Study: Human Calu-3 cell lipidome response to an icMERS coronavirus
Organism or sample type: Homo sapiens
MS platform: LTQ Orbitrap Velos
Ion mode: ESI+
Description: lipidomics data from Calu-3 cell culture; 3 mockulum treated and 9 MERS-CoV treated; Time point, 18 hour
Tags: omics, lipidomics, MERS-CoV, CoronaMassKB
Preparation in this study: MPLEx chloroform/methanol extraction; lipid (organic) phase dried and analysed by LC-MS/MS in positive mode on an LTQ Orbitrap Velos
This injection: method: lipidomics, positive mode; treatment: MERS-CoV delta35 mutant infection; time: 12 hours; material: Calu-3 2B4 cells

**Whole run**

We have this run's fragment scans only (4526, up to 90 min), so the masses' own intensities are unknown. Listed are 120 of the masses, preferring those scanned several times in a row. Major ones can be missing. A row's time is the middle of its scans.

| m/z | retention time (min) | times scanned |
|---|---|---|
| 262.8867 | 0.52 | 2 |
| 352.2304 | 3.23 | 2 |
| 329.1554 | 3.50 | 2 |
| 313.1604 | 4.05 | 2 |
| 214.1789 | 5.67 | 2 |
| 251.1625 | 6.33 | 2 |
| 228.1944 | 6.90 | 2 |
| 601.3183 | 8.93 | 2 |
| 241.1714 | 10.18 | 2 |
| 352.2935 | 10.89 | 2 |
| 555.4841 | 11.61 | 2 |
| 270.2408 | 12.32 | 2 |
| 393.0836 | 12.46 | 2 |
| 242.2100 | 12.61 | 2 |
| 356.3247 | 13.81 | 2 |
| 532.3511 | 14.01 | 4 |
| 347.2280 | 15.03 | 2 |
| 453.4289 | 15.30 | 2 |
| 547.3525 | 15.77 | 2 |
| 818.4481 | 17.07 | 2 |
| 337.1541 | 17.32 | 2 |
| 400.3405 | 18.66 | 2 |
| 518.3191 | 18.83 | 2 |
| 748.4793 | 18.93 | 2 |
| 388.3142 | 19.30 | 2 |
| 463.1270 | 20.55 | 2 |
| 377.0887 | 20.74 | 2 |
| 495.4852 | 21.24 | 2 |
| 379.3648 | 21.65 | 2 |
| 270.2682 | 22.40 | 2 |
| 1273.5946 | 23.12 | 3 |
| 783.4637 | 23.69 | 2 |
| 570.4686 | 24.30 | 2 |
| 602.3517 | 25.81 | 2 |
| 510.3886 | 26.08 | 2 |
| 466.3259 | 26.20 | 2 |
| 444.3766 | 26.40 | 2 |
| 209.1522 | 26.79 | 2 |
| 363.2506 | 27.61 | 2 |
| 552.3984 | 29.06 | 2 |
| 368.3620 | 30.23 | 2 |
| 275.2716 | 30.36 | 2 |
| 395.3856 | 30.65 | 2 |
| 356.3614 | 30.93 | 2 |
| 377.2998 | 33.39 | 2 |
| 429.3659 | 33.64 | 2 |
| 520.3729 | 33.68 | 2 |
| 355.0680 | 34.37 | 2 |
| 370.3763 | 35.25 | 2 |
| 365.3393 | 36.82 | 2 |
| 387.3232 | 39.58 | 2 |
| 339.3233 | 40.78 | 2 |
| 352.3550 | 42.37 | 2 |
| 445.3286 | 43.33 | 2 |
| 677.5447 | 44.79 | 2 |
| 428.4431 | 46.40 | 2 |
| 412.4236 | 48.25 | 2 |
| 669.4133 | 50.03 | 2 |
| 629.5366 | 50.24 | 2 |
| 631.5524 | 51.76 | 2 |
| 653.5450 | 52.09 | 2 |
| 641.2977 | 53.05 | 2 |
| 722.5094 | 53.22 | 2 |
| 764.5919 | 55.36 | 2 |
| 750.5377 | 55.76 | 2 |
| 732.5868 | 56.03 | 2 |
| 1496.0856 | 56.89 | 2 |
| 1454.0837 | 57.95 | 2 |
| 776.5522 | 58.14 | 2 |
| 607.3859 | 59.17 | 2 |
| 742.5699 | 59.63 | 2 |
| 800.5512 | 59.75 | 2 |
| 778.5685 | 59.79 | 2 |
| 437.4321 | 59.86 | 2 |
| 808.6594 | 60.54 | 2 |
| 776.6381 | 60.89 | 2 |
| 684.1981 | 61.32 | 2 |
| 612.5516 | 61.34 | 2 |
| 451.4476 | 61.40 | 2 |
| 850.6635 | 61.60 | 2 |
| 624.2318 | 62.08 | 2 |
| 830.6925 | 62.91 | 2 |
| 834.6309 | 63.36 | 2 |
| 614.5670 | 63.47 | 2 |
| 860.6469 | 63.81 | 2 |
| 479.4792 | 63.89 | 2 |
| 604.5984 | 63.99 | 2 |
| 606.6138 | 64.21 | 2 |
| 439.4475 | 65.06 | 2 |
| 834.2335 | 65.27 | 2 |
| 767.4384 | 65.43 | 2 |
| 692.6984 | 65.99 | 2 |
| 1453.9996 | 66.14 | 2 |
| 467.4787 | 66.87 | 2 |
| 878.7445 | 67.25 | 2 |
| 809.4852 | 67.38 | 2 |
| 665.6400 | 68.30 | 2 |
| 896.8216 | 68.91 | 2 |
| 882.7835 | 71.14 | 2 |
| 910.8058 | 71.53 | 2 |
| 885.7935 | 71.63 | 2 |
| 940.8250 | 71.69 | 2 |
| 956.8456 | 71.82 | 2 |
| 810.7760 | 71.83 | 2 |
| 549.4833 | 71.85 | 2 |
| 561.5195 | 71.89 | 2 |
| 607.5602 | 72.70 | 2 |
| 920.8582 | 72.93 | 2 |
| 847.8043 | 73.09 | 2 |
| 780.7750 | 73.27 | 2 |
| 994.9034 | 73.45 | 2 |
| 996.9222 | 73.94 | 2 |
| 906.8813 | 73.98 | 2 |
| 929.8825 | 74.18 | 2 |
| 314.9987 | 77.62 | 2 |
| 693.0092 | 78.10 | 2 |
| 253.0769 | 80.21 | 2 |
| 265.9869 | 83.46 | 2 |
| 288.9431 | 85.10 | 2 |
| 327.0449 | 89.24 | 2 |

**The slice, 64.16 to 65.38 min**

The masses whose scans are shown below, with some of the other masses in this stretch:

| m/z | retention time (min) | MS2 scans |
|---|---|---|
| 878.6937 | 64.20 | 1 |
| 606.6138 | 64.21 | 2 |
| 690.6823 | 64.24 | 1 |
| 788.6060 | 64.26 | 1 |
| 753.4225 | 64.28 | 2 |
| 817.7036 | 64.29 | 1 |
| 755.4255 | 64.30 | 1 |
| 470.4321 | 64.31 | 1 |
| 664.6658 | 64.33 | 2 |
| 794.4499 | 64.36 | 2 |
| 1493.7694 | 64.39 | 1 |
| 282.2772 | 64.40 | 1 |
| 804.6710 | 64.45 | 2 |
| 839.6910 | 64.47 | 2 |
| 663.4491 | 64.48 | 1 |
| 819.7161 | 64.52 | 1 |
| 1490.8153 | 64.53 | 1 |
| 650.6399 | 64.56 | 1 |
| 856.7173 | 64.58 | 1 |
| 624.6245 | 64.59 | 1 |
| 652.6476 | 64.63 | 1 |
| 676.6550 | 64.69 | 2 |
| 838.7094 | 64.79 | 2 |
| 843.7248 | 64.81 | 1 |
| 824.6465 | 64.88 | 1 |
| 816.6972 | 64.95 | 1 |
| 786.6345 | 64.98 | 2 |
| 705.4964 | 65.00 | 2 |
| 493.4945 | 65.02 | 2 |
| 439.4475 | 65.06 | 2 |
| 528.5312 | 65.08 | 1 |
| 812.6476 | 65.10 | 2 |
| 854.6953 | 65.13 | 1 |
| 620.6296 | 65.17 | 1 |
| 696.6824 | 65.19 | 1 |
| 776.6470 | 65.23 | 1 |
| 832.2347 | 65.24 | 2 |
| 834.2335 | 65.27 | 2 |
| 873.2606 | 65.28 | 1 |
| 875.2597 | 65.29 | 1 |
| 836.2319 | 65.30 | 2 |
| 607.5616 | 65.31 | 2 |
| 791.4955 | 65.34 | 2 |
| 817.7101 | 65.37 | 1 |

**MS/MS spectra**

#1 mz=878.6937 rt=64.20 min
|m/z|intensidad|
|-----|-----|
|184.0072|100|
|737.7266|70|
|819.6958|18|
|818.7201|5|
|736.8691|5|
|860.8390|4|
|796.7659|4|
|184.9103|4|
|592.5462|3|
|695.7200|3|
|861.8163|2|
Tentative composition C52H97NO7P+. This ion alone may not settle the call. Confidence 0.67.
Peaks:
819.6958 = C51H96O5P+ (loss of CHNO2)

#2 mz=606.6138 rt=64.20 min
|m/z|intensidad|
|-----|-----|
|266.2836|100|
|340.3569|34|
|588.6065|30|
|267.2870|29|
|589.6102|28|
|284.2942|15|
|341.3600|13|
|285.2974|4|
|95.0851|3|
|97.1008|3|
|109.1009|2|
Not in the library, but it fragments like Cer 40:1;O2 offset by -15.9949 = -O. Formula C40H79NO2, [M+H]+. The link is tentative.
Peaks:
95.0851 = C7H11+
97.1008 = C7H13+
109.1009 = C8H13+
266.2836 = C18H36N+
284.2942 = C18H38NO+
340.3569 = C22H46NO+
588.6065 = C40H78NO+ (loss of H2O)

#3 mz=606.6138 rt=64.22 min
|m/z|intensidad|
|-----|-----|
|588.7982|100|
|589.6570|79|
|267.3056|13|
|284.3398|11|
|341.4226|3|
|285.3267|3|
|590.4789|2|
Composition C40H80NO2+; not identified further. This scan alone may not settle the call. Much of the strong signal is not assigned to this ion.

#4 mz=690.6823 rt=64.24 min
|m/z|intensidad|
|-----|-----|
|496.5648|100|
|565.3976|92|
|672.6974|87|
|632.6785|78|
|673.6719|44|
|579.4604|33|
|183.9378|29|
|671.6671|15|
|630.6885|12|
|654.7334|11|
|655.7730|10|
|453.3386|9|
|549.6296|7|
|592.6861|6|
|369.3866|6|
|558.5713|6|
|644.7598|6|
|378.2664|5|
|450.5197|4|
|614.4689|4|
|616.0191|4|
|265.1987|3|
Likely inorganic or metal-containing ion. Confidence 0.65.

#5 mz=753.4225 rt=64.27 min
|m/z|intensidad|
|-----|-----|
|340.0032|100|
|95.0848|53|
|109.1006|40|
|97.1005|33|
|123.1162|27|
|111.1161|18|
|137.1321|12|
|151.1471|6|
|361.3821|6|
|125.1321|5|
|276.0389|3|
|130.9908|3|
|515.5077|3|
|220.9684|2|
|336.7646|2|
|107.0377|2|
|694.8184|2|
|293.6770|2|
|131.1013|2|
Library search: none. Formula: undetermined. By mass alone: 151.1471 C11H19+, 137.1321 C10H17+, 125.1321 C9H17+, 123.1162 C9H15+, 111.1161 C8H15+, 109.1006 C8H13+, 97.1005 C7H13+, 95.0848 C7H11+.

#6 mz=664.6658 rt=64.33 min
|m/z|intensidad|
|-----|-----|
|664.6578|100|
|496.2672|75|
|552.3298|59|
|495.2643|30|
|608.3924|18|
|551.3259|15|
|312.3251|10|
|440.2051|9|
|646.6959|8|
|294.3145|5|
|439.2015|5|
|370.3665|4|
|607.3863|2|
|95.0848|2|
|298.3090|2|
Likely inorganic or metal-containing ion. This scan alone may not settle the call. Confidence 0.78.

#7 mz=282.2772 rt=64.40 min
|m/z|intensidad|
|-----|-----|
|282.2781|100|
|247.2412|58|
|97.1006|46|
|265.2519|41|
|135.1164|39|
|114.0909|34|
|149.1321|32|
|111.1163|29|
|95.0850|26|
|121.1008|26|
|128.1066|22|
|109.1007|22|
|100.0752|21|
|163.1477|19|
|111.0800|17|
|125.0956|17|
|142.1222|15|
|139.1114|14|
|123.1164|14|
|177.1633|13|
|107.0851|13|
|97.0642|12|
[M+H]+ of FA 18:1 amide, C18H35NO; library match, given at the level the spectrum supports. Double-bond position and branching are not determined. (fatty acid amide).
Peaks:
95.0850 = C7H11+
97.0642 = C6H9O+
97.1006 = C7H13+
100.0752 = C5H10NO+
107.0851 = C8H11+
109.1007 = C8H13+
111.0800 = C7H11O+
111.1163 = C8H15+
114.0909 = C6H12NO+
121.1008 = C9H13+
123.1164 = C9H15+
125.0956 = C8H13O+
128.1066 = C7H14NO+
135.1164 = C10H15+
139.1114 = C9H15O+
142.1222 = C8H16NO+
149.1321 = C11H17+
247.2412 = C18H31+ (loss of H2O + NH3)
265.2519 = C18H33O+ (loss of NH3)
282.2781 = C18H36NO+ (precursor)

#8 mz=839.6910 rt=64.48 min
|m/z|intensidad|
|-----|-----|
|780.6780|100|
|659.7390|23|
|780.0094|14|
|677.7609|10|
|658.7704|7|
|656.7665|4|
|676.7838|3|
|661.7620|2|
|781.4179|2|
Tentative composition C47H97N2NaO6P+. This scan alone may not settle the call.

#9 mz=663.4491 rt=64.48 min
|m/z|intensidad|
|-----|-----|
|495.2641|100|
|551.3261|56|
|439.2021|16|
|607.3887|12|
[M+H]+ of Tris(2,4-di-tert-butylphenyl)phosphate (C42H63O4P); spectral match. CC(C)(C)c1ccc(OP(=O)(Oc2ccc(C(C)(C)C)cc2C(C)(C)C)Oc2ccc(C(C)(C)C)cc2C(C)(C)C)c(C(C)(C)C)c1. Belongs to Organic phosphoric acids and derivatives.
Peaks:
439.2021 = C26H32O4P+
495.2641 = C30H40O4P+
551.3261 = C34H48O4P+
607.3887 = C38H56O4P+ (loss of C4H8)

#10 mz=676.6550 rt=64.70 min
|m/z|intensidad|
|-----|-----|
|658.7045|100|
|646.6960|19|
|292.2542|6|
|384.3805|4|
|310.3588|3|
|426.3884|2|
Likely inorganic or metal-containing ion. This scan alone may not settle the call. Confidence 0.78.

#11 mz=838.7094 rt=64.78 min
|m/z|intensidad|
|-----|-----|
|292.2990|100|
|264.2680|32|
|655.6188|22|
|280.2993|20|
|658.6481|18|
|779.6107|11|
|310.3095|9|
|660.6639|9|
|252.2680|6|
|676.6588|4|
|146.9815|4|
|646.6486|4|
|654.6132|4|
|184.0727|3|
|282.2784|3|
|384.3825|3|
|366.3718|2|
HexCer 44:2;O2, C50H95NO8, [M+H]+; hexosylceramide by its class-specific fragments.
Peaks:
252.2680 = C17H34N+
264.2680 = C18H34N+
280.2993 = C19H38N+
292.2990 = C20H38N+
310.3095 = C20H40NO+
646.6486 = C43H84NO2+
655.6188 = C41H83O5+
658.6481 = C44H84NO2+
660.6639 = C44H86NO2+
676.6588 = C44H86NO3+

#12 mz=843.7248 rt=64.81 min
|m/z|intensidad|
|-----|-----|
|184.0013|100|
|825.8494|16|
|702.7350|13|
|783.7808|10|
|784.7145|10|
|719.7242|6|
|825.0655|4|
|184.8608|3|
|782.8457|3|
Tentative composition C49H100N2O6P+. This scan alone may not settle the call.

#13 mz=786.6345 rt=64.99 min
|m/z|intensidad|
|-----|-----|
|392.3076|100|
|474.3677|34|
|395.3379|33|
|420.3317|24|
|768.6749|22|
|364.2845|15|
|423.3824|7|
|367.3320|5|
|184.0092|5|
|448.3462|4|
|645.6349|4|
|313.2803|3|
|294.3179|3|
Composition C45H89NO7P+; not identified further. Confidence 0.95. Likely class: Glycerophospholipids. This scan alone may not settle the call.
Peaks:
364.2845 = C22H38NO3+
423.3824 = C27H51O3+
474.3677 = C26H53NO4P+

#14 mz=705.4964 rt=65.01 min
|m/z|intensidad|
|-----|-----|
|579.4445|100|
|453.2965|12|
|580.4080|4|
Tentative composition C45H70O4P+. This scan alone may not settle the call.

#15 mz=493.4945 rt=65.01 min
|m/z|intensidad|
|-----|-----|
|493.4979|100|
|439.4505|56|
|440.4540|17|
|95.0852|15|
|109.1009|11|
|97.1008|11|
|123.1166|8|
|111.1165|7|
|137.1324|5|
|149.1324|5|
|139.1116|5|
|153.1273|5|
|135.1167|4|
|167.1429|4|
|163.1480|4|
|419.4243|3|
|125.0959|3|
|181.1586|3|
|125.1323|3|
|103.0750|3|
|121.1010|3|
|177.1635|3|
Tentative composition C33H65O2+. This scan alone may not settle the call. Confidence 0.74.
Peaks:
95.0852 = C7H11+
97.1008 = C7H13+
103.0750 = C5H11O2+
109.1009 = C8H13+
111.1165 = C8H15+
121.1010 = C9H13+
123.1166 = C9H15+
125.0959 = C8H13O+
125.1323 = C9H17+
135.1167 = C10H15+
137.1324 = C10H17+
139.1116 = C9H15O+
149.1324 = C11H17+
153.1273 = C10H17O+
163.1480 = C12H19+
167.1429 = C11H19O+
177.1635 = C13H21+
181.1586 = C12H21O+
419.4243 = C29H55O+ (loss of C4H10O)
439.4505 = C29H59O2+ (loss of C4H6)
493.4979 = C33H65O2+ (precursor)

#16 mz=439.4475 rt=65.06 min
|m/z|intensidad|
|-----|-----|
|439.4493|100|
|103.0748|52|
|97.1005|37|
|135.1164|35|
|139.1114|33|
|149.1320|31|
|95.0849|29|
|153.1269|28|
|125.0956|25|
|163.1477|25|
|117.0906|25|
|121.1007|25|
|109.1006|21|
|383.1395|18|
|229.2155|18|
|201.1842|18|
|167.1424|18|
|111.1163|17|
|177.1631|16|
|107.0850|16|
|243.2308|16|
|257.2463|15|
Ion C29H59O2+, likely [M+H]+ of C29H58O2; structure open. Confidence 0.95. Likely class: Fatty Acyls.
Peaks:
95.0849 = C7H11+
97.1005 = C7H13+
103.0748 = C5H11O2+
107.0850 = C8H11+
109.1006 = C8H13+
111.1163 = C8H15+
117.0906 = C6H13O2+
121.1007 = C9H13+
125.0956 = C8H13O+
135.1164 = C10H15+
139.1114 = C9H15O+
149.1320 = C11H17+
153.1269 = C10H17O+
163.1477 = C12H19+
167.1424 = C11H19O+
177.1631 = C13H21+
201.1842 = C12H25O2+
229.2155 = C14H29O2+
243.2308 = C15H31O2+
257.2463 = C16H33O2+
439.4493 = C29H59O2+ (precursor)
Possible structures for C29H58O2 [M+H]+ (probability):
0.24 Methyl octacosanoate, CCCCCCCCCCCCCCCCCCCCCCCCCCCC(=O)OC
0.04 ethyl heptacosanoate, CCCCCCCCCCCCCCCCCCCCCCCCCCC(=O)OCC
0.04 pentyl tetracosanoate, CCCCCCCCCCCCCCCCCCCCCCCC(=O)OCCCCC
0.68 none of these

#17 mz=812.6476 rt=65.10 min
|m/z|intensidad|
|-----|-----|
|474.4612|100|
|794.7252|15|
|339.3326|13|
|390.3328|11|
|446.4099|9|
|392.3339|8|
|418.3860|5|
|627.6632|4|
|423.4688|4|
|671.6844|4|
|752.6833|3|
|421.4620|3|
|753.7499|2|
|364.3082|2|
Composition C47H91NO7P+; not identified further. This scan alone may not settle the call.

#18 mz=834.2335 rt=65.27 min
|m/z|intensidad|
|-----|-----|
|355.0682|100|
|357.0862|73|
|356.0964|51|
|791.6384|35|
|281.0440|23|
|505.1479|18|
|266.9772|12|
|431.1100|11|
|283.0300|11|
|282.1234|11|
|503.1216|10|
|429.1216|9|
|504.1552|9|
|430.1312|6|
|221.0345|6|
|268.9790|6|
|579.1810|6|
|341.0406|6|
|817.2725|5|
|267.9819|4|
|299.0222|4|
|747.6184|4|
Likely siloxane background ion. This scan alone may not settle the call. Confidence 0.93.

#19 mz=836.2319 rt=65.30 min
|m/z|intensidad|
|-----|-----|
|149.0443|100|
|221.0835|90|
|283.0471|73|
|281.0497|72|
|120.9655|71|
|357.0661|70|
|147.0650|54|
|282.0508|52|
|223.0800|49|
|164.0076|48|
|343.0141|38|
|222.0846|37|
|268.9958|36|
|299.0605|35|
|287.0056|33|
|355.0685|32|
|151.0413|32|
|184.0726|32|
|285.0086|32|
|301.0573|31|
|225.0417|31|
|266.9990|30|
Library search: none. Formula: undetermined. By mass alone: 149.0443 C5H9O5+, 147.0650 C6H11O4+.

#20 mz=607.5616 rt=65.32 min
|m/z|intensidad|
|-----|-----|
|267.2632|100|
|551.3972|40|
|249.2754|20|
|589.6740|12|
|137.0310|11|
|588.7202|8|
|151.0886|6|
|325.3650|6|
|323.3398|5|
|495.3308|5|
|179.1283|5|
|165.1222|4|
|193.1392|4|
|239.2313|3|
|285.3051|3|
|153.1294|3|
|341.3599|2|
Composition C39H75O4+; not identified further. This scan alone may not settle the call.

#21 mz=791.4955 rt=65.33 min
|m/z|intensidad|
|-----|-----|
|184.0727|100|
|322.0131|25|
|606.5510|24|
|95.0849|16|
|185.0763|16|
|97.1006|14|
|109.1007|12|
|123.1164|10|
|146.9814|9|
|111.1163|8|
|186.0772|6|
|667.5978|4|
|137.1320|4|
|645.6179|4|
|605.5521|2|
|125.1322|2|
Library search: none. Formula: undetermined. By mass alone: 123.1164 C9H15+, 111.1163 C8H15+, 109.1007 C8H13+, 97.1006 C7H13+, 95.0849 C7H11+.

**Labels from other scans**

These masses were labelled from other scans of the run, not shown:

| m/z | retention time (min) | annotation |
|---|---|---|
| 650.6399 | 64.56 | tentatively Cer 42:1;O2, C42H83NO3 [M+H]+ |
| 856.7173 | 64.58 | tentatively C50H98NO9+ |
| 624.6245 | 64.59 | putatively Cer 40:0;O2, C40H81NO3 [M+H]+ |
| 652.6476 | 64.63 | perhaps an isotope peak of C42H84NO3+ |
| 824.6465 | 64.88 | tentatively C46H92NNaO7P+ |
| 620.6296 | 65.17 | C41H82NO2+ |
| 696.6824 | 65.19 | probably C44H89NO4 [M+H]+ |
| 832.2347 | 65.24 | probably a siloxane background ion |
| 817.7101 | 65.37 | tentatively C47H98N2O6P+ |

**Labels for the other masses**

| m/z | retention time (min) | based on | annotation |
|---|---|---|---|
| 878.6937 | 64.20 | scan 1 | tentatively C52H97NO7P+ |
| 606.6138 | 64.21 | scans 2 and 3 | probably C40H79NO2 [M+H]+ |
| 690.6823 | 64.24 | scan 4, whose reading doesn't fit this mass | unknown |
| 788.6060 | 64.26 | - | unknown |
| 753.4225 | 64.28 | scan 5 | unknown |
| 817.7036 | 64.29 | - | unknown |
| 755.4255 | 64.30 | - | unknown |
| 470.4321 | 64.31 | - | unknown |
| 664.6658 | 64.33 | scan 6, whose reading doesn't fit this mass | unknown |
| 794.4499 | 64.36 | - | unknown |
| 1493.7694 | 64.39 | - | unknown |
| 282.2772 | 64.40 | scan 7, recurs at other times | putatively FA 18:1 amide, C18H35NO [M+H]+, usually a lab contaminant (perhaps background, or a peak's tail) |
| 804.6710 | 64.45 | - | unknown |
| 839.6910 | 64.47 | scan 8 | tentatively C47H97N2NaO6P+ |
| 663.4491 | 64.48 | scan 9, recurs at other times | putatively Tris(2,4-di-tert-butylphenyl)phosphate, C42H63O4P [M+H]+, usually a lab contaminant (perhaps background, or a peak's tail) |
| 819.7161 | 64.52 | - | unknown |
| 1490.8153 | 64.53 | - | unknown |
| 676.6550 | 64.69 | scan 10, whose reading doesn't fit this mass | unknown |
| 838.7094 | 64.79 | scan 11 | HexCer 44:2;O2, C50H95NO8 [M+H]+ |
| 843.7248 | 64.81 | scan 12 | tentatively C49H100N2O6P+ |
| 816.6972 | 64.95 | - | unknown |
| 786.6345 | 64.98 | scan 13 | probably C45H89NO7P+ |
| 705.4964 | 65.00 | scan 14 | tentatively C45H70O4P+ |
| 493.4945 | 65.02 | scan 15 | tentatively C33H65O2+ |
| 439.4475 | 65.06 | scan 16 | probably C29H58O2 [M+H]+ |
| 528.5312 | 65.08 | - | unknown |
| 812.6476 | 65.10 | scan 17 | probably C47H91NO7P+ |
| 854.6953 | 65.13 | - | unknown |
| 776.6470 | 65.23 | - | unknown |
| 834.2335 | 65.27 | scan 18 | probably a siloxane background ion |
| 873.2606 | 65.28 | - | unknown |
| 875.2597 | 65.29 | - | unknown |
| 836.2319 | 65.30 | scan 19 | unknown |
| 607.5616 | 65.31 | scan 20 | probably C39H75O4+ |
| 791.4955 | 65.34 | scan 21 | unknown |